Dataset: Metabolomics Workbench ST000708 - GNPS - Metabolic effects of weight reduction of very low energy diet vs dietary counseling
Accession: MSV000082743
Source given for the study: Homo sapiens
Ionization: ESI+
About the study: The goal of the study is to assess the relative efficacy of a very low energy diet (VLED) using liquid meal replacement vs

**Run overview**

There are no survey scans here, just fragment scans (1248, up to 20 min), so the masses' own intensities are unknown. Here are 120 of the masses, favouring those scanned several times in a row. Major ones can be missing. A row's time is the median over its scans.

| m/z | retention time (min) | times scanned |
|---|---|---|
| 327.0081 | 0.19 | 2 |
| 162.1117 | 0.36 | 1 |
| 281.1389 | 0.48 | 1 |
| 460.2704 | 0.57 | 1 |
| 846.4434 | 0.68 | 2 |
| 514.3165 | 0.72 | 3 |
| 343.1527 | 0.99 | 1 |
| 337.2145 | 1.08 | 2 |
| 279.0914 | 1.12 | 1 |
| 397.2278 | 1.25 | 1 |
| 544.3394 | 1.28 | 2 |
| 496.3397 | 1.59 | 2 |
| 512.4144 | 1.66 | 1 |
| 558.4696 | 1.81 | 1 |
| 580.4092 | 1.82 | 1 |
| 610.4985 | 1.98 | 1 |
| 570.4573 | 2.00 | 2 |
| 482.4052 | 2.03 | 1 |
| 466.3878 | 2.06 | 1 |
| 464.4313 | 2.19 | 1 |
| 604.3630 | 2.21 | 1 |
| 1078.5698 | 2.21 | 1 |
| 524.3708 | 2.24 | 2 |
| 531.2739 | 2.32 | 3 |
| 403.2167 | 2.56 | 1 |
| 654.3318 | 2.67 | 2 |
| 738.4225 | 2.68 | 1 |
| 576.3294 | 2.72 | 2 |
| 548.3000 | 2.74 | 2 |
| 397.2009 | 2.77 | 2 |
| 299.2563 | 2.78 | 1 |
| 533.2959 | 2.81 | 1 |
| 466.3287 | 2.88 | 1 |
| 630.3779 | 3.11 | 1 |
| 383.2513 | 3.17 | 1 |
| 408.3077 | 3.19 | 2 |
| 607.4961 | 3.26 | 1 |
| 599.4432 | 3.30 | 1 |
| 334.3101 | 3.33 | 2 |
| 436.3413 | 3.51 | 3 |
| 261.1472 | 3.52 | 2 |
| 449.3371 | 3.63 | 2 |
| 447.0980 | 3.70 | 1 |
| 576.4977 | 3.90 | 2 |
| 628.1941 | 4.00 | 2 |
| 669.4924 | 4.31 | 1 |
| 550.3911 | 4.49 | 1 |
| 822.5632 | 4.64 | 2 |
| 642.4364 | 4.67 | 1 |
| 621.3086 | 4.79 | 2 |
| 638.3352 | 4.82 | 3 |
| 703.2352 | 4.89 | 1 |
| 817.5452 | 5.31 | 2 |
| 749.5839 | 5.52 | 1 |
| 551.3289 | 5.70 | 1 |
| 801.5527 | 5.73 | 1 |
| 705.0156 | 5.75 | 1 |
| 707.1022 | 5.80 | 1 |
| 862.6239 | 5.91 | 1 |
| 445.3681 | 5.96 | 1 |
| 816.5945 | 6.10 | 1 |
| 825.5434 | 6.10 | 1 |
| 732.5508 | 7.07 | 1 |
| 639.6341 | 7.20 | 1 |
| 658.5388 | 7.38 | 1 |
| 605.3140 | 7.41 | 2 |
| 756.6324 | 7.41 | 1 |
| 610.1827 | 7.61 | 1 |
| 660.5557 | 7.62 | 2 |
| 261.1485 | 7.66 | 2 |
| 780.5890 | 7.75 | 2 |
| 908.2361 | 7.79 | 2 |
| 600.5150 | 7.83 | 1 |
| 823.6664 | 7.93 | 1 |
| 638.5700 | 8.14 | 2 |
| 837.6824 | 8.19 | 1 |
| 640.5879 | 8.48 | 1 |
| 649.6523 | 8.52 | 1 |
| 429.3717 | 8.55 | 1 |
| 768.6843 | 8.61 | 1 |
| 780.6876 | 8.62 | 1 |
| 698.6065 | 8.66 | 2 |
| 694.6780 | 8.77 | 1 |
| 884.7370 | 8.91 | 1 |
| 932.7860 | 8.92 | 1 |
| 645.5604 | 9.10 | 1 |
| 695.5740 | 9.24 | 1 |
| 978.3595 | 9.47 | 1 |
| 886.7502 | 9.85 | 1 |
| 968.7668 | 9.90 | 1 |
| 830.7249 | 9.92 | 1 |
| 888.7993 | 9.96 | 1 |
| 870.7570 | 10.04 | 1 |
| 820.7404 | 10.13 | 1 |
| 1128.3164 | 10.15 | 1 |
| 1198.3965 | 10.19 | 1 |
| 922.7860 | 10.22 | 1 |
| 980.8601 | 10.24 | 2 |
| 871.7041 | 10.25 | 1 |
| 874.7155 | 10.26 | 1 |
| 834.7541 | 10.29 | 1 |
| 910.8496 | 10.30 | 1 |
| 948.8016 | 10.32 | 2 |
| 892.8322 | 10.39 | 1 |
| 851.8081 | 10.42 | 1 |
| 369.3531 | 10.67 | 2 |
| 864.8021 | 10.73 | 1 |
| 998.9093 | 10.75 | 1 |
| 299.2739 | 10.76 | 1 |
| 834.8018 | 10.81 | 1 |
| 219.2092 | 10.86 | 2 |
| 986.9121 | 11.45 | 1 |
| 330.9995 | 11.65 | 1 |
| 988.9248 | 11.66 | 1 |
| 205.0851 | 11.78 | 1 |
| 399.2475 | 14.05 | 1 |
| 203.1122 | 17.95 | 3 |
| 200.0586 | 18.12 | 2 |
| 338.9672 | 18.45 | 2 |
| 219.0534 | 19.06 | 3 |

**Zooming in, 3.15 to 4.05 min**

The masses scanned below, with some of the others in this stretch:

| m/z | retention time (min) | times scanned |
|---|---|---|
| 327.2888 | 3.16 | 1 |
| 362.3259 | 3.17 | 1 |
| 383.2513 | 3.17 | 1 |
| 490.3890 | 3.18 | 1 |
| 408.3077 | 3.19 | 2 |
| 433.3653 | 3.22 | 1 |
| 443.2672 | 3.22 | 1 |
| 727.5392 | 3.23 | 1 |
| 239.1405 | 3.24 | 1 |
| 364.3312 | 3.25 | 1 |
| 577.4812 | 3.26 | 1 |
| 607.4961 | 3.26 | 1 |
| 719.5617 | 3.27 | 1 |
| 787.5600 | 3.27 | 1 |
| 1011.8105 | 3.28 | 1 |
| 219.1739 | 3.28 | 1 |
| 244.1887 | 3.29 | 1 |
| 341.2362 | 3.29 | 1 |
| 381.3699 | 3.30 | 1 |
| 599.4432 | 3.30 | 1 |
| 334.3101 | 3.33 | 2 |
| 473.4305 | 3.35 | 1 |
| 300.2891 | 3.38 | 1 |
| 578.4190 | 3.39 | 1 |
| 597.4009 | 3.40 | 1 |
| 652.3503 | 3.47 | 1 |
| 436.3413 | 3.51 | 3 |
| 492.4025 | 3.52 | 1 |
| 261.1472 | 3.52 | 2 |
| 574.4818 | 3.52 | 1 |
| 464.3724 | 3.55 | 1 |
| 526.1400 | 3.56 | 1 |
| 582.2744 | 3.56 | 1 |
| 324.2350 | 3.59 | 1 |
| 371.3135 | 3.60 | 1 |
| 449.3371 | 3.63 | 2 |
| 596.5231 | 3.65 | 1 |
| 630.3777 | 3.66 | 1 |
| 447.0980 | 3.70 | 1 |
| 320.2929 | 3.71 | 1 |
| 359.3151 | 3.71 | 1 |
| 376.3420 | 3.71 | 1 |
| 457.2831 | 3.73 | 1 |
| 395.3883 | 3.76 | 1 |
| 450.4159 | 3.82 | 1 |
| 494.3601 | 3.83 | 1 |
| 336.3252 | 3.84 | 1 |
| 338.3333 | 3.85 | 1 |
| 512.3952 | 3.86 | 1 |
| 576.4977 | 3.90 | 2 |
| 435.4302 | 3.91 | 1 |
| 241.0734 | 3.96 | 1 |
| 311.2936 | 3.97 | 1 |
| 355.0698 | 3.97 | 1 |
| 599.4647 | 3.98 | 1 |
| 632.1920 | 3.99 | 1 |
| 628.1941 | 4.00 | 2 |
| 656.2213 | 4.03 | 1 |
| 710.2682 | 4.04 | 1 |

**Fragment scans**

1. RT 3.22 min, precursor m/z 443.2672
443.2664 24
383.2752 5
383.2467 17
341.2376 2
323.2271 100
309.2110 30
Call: Losses from the precursor: C2H4O2 to 383.2467. Tentative formulas, best first: C29H35N2O2+ 0.11. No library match.

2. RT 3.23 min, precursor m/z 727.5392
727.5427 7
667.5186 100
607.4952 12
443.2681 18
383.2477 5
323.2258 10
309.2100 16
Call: Losses from the precursor: C2H4O2 to 667.5186. Tentative formulas, best first: C40H76N2O7P+ 0.19. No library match.

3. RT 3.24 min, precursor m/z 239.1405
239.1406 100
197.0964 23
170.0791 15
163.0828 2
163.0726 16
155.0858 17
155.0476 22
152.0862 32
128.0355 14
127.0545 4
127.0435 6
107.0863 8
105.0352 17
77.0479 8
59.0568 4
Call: By mass alone: 107.0863 C8H11+. No formula scored well. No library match.

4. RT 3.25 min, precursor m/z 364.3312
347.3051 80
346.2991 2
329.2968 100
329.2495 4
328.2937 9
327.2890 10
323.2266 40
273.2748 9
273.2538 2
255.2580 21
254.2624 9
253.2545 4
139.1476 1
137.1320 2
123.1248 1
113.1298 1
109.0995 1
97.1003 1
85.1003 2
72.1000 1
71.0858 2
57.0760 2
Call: Best ion formula, uncertain: C22H42N3O+. Another ion of the same compound would help confirm this. Estimated probability 0.72.
Annotated peaks:
  m/z 253.2545 C17H33O+
  m/z 329.2968 C22H37N2+ loss of H2O + NH3
  m/z 347.3051 C22H39N2O+ loss of NH3

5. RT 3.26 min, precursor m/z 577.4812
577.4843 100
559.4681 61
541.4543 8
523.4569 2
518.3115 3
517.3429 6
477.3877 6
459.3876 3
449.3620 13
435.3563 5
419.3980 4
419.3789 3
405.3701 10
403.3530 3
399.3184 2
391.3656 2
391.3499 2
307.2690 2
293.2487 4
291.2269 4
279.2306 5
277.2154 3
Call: Best ion formula, uncertain: C36H65O5+. This scan alone may not settle the call.

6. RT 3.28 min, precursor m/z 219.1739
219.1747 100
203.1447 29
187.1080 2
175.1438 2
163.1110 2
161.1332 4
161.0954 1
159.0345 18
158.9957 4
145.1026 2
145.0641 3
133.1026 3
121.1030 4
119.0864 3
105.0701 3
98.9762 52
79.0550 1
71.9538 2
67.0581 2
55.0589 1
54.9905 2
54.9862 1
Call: By mass alone: 161.1332 C12H17+, 133.1026 C10H13+, 119.0864 C9H11+, 105.0701 C8H9+. No formula scored well. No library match.

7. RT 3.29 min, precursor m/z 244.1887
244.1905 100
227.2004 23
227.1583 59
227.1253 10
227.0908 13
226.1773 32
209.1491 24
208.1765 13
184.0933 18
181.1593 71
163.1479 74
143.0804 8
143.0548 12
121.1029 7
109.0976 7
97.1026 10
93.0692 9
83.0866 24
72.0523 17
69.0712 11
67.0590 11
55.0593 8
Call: Best ion formula, uncertain: C13H26NO3+. This scan alone may not settle the call.

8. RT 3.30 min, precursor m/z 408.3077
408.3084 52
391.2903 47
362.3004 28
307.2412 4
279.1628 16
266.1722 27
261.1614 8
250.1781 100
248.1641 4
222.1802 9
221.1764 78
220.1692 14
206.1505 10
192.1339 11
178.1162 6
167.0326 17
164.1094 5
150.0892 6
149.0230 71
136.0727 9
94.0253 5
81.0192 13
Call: Best ion formula, uncertain: C24H42NO4+. This scan alone may not settle the call.

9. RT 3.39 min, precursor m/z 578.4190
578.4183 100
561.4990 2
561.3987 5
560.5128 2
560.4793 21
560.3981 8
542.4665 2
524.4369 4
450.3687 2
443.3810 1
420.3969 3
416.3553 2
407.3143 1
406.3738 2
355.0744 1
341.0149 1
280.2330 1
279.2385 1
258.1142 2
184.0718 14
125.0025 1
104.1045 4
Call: Best ion formula, uncertain: C30H61NO7P+.

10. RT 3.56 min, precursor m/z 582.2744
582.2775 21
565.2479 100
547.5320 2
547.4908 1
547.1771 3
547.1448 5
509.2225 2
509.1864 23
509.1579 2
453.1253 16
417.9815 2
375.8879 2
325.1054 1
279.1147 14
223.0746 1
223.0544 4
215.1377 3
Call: Best ion formula, uncertain: C29H46NO7P2+. Estimated probability 0.59.
Annotated peaks:
  m/z 453.1253 C21H27O7P2+
  m/z 509.1864 C25H35O7P2+ loss of C4H11N
  m/z 565.2479 C29H43O7P2+ loss of NH3
  m/z 582.2775 C29H46NO7P2+ precursor

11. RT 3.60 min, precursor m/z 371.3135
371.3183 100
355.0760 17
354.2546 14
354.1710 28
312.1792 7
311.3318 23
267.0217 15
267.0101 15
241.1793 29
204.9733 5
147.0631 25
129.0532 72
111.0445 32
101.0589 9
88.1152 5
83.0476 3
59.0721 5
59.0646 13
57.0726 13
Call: Composition C22H43O4+; not identified further. This scan alone may not settle the call.

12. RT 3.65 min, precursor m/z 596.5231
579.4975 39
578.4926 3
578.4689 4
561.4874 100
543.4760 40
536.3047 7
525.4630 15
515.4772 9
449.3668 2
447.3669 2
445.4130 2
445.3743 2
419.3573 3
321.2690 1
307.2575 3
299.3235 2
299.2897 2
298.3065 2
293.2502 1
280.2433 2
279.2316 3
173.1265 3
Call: Best ion formula, uncertain: C36H70NO5+. Estimated probability 0.76.
Annotated peaks:
  m/z 543.4760 C36H63O3+ loss of 2 H2O + NH3
  m/z 561.4874 C36H65O4+ loss of H2O + NH3
  m/z 579.4975 C36H67O5+ loss of NH3

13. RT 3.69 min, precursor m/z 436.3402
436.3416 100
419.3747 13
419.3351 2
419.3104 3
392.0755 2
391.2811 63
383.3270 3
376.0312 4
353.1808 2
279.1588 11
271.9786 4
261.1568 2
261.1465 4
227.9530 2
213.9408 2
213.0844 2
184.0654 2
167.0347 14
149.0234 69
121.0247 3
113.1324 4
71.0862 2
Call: Losses from the precursor: C2H7N to 391.2811. By mass alone: 113.1324 C8H17+. No formula scored well. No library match.

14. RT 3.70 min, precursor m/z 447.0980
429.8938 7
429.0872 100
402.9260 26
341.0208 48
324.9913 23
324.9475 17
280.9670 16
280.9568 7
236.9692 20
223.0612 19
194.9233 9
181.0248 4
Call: Likely siloxane background ion. Estimated probability 0.95.

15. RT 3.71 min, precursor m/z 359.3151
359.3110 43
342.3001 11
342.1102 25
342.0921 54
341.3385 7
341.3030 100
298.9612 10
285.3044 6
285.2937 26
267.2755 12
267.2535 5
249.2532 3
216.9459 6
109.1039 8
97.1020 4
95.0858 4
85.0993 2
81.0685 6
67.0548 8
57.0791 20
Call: Best ion formula, uncertain: C21H43O4+.

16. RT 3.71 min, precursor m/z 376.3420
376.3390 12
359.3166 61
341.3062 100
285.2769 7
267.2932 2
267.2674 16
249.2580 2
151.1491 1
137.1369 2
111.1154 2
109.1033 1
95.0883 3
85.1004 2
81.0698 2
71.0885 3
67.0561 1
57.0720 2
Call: Likely formula C21H42O4 ([M+NH4]+, ion C21H46NO4+). Estimated probability 1.00. Class: Glycerolipids.
Annotated peaks:
  m/z 267.2674 C18H35O+
  m/z 285.2769 C18H37O2+ loss of C3H9NO2
  m/z 341.3062 C21H41O3+ loss of H2O + NH3
  m/z 359.3166 C21H43O4+ loss of NH3
  m/z 376.3390 C21H46NO4+ precursor

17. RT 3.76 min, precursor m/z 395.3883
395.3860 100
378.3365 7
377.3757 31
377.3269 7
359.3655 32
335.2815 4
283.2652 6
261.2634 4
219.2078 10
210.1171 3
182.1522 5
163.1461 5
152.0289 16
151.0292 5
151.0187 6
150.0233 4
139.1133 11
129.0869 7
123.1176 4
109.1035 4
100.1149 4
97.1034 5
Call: Losses from the precursor: 2 H2O to 359.3655. By mass alone: 123.1176 C9H15+. No formula scored well. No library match.

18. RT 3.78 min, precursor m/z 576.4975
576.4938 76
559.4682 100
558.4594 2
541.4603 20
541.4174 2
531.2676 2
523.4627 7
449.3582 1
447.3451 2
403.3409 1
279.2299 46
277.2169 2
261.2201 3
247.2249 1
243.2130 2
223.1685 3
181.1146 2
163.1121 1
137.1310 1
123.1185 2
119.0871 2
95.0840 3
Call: Losses from the precursor: H2O + NH3 to 541.4603. Tentative formulas, best first: C34H67NNaO4+ 0.15. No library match.

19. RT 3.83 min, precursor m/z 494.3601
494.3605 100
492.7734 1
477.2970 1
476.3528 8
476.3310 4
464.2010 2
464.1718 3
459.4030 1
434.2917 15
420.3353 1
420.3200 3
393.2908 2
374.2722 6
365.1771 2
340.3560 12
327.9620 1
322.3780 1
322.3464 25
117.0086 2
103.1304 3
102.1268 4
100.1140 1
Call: Likely the lipid LPE O-20:1 (C25H52NO6P, [M+H]+). This scan alone may not settle the call. Estimated probability 0.71.
Annotated peaks:
  m/z 102.1268 C6H16N+
  m/z 322.3464 C22H44N+
  m/z 340.3560 C22H46NO+
  m/z 476.3528 C25H51NO5P+ loss of H2O
  m/z 494.3605 C25H53NO6P+ precursor

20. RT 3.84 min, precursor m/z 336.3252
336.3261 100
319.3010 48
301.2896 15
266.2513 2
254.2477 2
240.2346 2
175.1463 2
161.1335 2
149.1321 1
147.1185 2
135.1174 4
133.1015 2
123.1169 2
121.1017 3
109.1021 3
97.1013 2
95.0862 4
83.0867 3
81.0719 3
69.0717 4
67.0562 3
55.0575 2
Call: Composition C22H42NO+; not identified further. Estimated probability 0.99.
Annotated peaks:
  m/z 83.0867 C6H11+
  m/z 95.0862 C7H11+
  m/z 97.1013 C7H13+
  m/z 109.1021 C8H13+
  m/z 121.1017 C9H13+
  m/z 123.1169 C9H15+
  m/z 135.1174 C10H15+
  m/z 161.1335 C12H17+
  m/z 254.2477 C16H32NO+ loss of C6H10
  m/z 301.2896 C22H37+ loss of H2O + NH3
  m/z 319.3010 C22H39O+ loss of NH3
  m/z 336.3261 C22H42NO+ precursor

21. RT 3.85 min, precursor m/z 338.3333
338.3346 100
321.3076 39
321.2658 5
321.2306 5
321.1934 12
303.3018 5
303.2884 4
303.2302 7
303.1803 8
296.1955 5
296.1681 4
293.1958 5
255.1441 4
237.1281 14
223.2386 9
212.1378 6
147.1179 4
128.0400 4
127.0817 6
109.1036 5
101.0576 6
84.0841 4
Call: Losses from the precursor: NH3 to 321.3076. No formula scored well. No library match.

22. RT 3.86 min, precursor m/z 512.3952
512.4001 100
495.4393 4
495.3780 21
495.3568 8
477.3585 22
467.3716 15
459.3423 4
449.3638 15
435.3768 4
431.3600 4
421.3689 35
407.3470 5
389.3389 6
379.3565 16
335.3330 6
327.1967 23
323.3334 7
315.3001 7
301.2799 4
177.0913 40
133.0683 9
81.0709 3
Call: Losses from the precursor: H2O + NH3 to 477.3585, CH3NO to 467.3716. By mass alone: 81.0709 C6H9+. No formula scored well. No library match.

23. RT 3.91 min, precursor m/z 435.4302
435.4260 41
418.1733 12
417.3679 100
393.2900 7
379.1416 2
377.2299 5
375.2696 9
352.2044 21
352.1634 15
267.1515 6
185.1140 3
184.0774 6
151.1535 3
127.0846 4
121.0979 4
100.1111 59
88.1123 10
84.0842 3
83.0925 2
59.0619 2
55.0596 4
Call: Best ion formula, uncertain: C28H55N2O+. This scan alone may not settle the call.

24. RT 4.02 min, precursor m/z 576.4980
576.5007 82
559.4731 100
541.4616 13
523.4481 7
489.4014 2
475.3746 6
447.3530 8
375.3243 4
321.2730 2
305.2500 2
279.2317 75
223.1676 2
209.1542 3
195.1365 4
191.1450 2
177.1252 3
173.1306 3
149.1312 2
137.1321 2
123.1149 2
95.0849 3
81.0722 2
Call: Likely formula C36H62O4 ([M+NH4]+, ion C36H66NO4+). Estimated probability 0.97. Class: Fatty Acyls.
Annotated peaks:
  m/z 279.2317 C18H31O2+
  m/z 523.4481 C36H59O2+ loss of 2 H2O + NH3
  m/z 541.4616 C36H61O3+ loss of H2O + NH3
  m/z 559.4731 C36H63O4+ loss of NH3
  m/z 576.5007 C36H66NO4+ precursor

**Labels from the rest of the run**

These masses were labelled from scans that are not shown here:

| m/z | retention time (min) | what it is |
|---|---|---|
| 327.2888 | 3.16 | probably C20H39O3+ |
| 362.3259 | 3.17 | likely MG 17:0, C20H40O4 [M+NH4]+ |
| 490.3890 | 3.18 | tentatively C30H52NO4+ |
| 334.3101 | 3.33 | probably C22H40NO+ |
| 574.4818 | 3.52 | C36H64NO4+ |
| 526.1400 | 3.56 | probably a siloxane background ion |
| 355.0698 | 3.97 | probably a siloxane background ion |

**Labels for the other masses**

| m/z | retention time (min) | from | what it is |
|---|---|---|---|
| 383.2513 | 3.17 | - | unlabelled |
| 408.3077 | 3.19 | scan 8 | tentatively C24H42NO4+ |
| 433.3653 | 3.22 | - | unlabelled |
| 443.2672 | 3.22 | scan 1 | unlabelled |
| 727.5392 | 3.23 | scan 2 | unlabelled |
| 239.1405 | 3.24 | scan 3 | unlabelled |
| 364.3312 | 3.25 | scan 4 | tentatively C22H42N3O+ |
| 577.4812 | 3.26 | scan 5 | tentatively C36H65O5+ |
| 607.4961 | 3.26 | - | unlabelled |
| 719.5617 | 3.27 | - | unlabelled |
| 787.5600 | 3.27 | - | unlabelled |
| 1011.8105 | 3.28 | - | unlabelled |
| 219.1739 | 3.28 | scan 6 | unlabelled |
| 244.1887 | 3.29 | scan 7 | tentatively C13H26NO3+ |
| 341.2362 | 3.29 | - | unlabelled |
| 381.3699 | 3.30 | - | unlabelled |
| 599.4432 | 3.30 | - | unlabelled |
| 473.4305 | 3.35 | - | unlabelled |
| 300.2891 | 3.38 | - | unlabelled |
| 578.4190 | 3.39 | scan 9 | tentatively C30H61NO7P+ |
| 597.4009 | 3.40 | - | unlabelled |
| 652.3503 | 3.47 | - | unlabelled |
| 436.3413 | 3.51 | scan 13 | unlabelled |
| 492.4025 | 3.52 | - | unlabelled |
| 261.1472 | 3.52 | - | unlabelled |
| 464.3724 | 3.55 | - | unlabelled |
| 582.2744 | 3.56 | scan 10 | tentatively C29H46NO7P2+ |
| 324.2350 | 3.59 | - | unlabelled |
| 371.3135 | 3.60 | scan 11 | probably C22H43O4+ |
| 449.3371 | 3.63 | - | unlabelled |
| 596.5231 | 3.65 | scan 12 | tentatively C36H70NO5+ |
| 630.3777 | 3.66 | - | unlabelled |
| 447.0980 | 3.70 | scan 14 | probably a siloxane background ion |
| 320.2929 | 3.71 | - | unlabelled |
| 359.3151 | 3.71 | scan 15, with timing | probably [M+H]+ of the molecule that gives 376.3420 (C21H42O4) |
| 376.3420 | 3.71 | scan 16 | probably C21H42O4 [M+NH4]+ |
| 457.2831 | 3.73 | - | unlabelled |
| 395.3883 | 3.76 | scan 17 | unlabelled |
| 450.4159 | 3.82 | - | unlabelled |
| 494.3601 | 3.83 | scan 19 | likely LPE O-20:1, C25H52NO6P [M+H]+ |
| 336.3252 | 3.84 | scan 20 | C22H42NO+ |
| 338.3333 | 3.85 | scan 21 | unlabelled |
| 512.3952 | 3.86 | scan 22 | unlabelled |
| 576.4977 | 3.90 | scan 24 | probably C36H62O4 [M+NH4]+ |
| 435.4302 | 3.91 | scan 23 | tentatively C28H55N2O+ |
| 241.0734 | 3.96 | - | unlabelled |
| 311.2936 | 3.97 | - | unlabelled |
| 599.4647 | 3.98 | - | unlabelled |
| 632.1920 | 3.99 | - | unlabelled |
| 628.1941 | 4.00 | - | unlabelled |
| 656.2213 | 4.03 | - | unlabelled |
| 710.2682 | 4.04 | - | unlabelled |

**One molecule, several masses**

- At 3.71 min, 2 masses probably come from one molecule, C21H42O4: 376.3420 [M+NH4]+ and 359.3151 [M+H]+.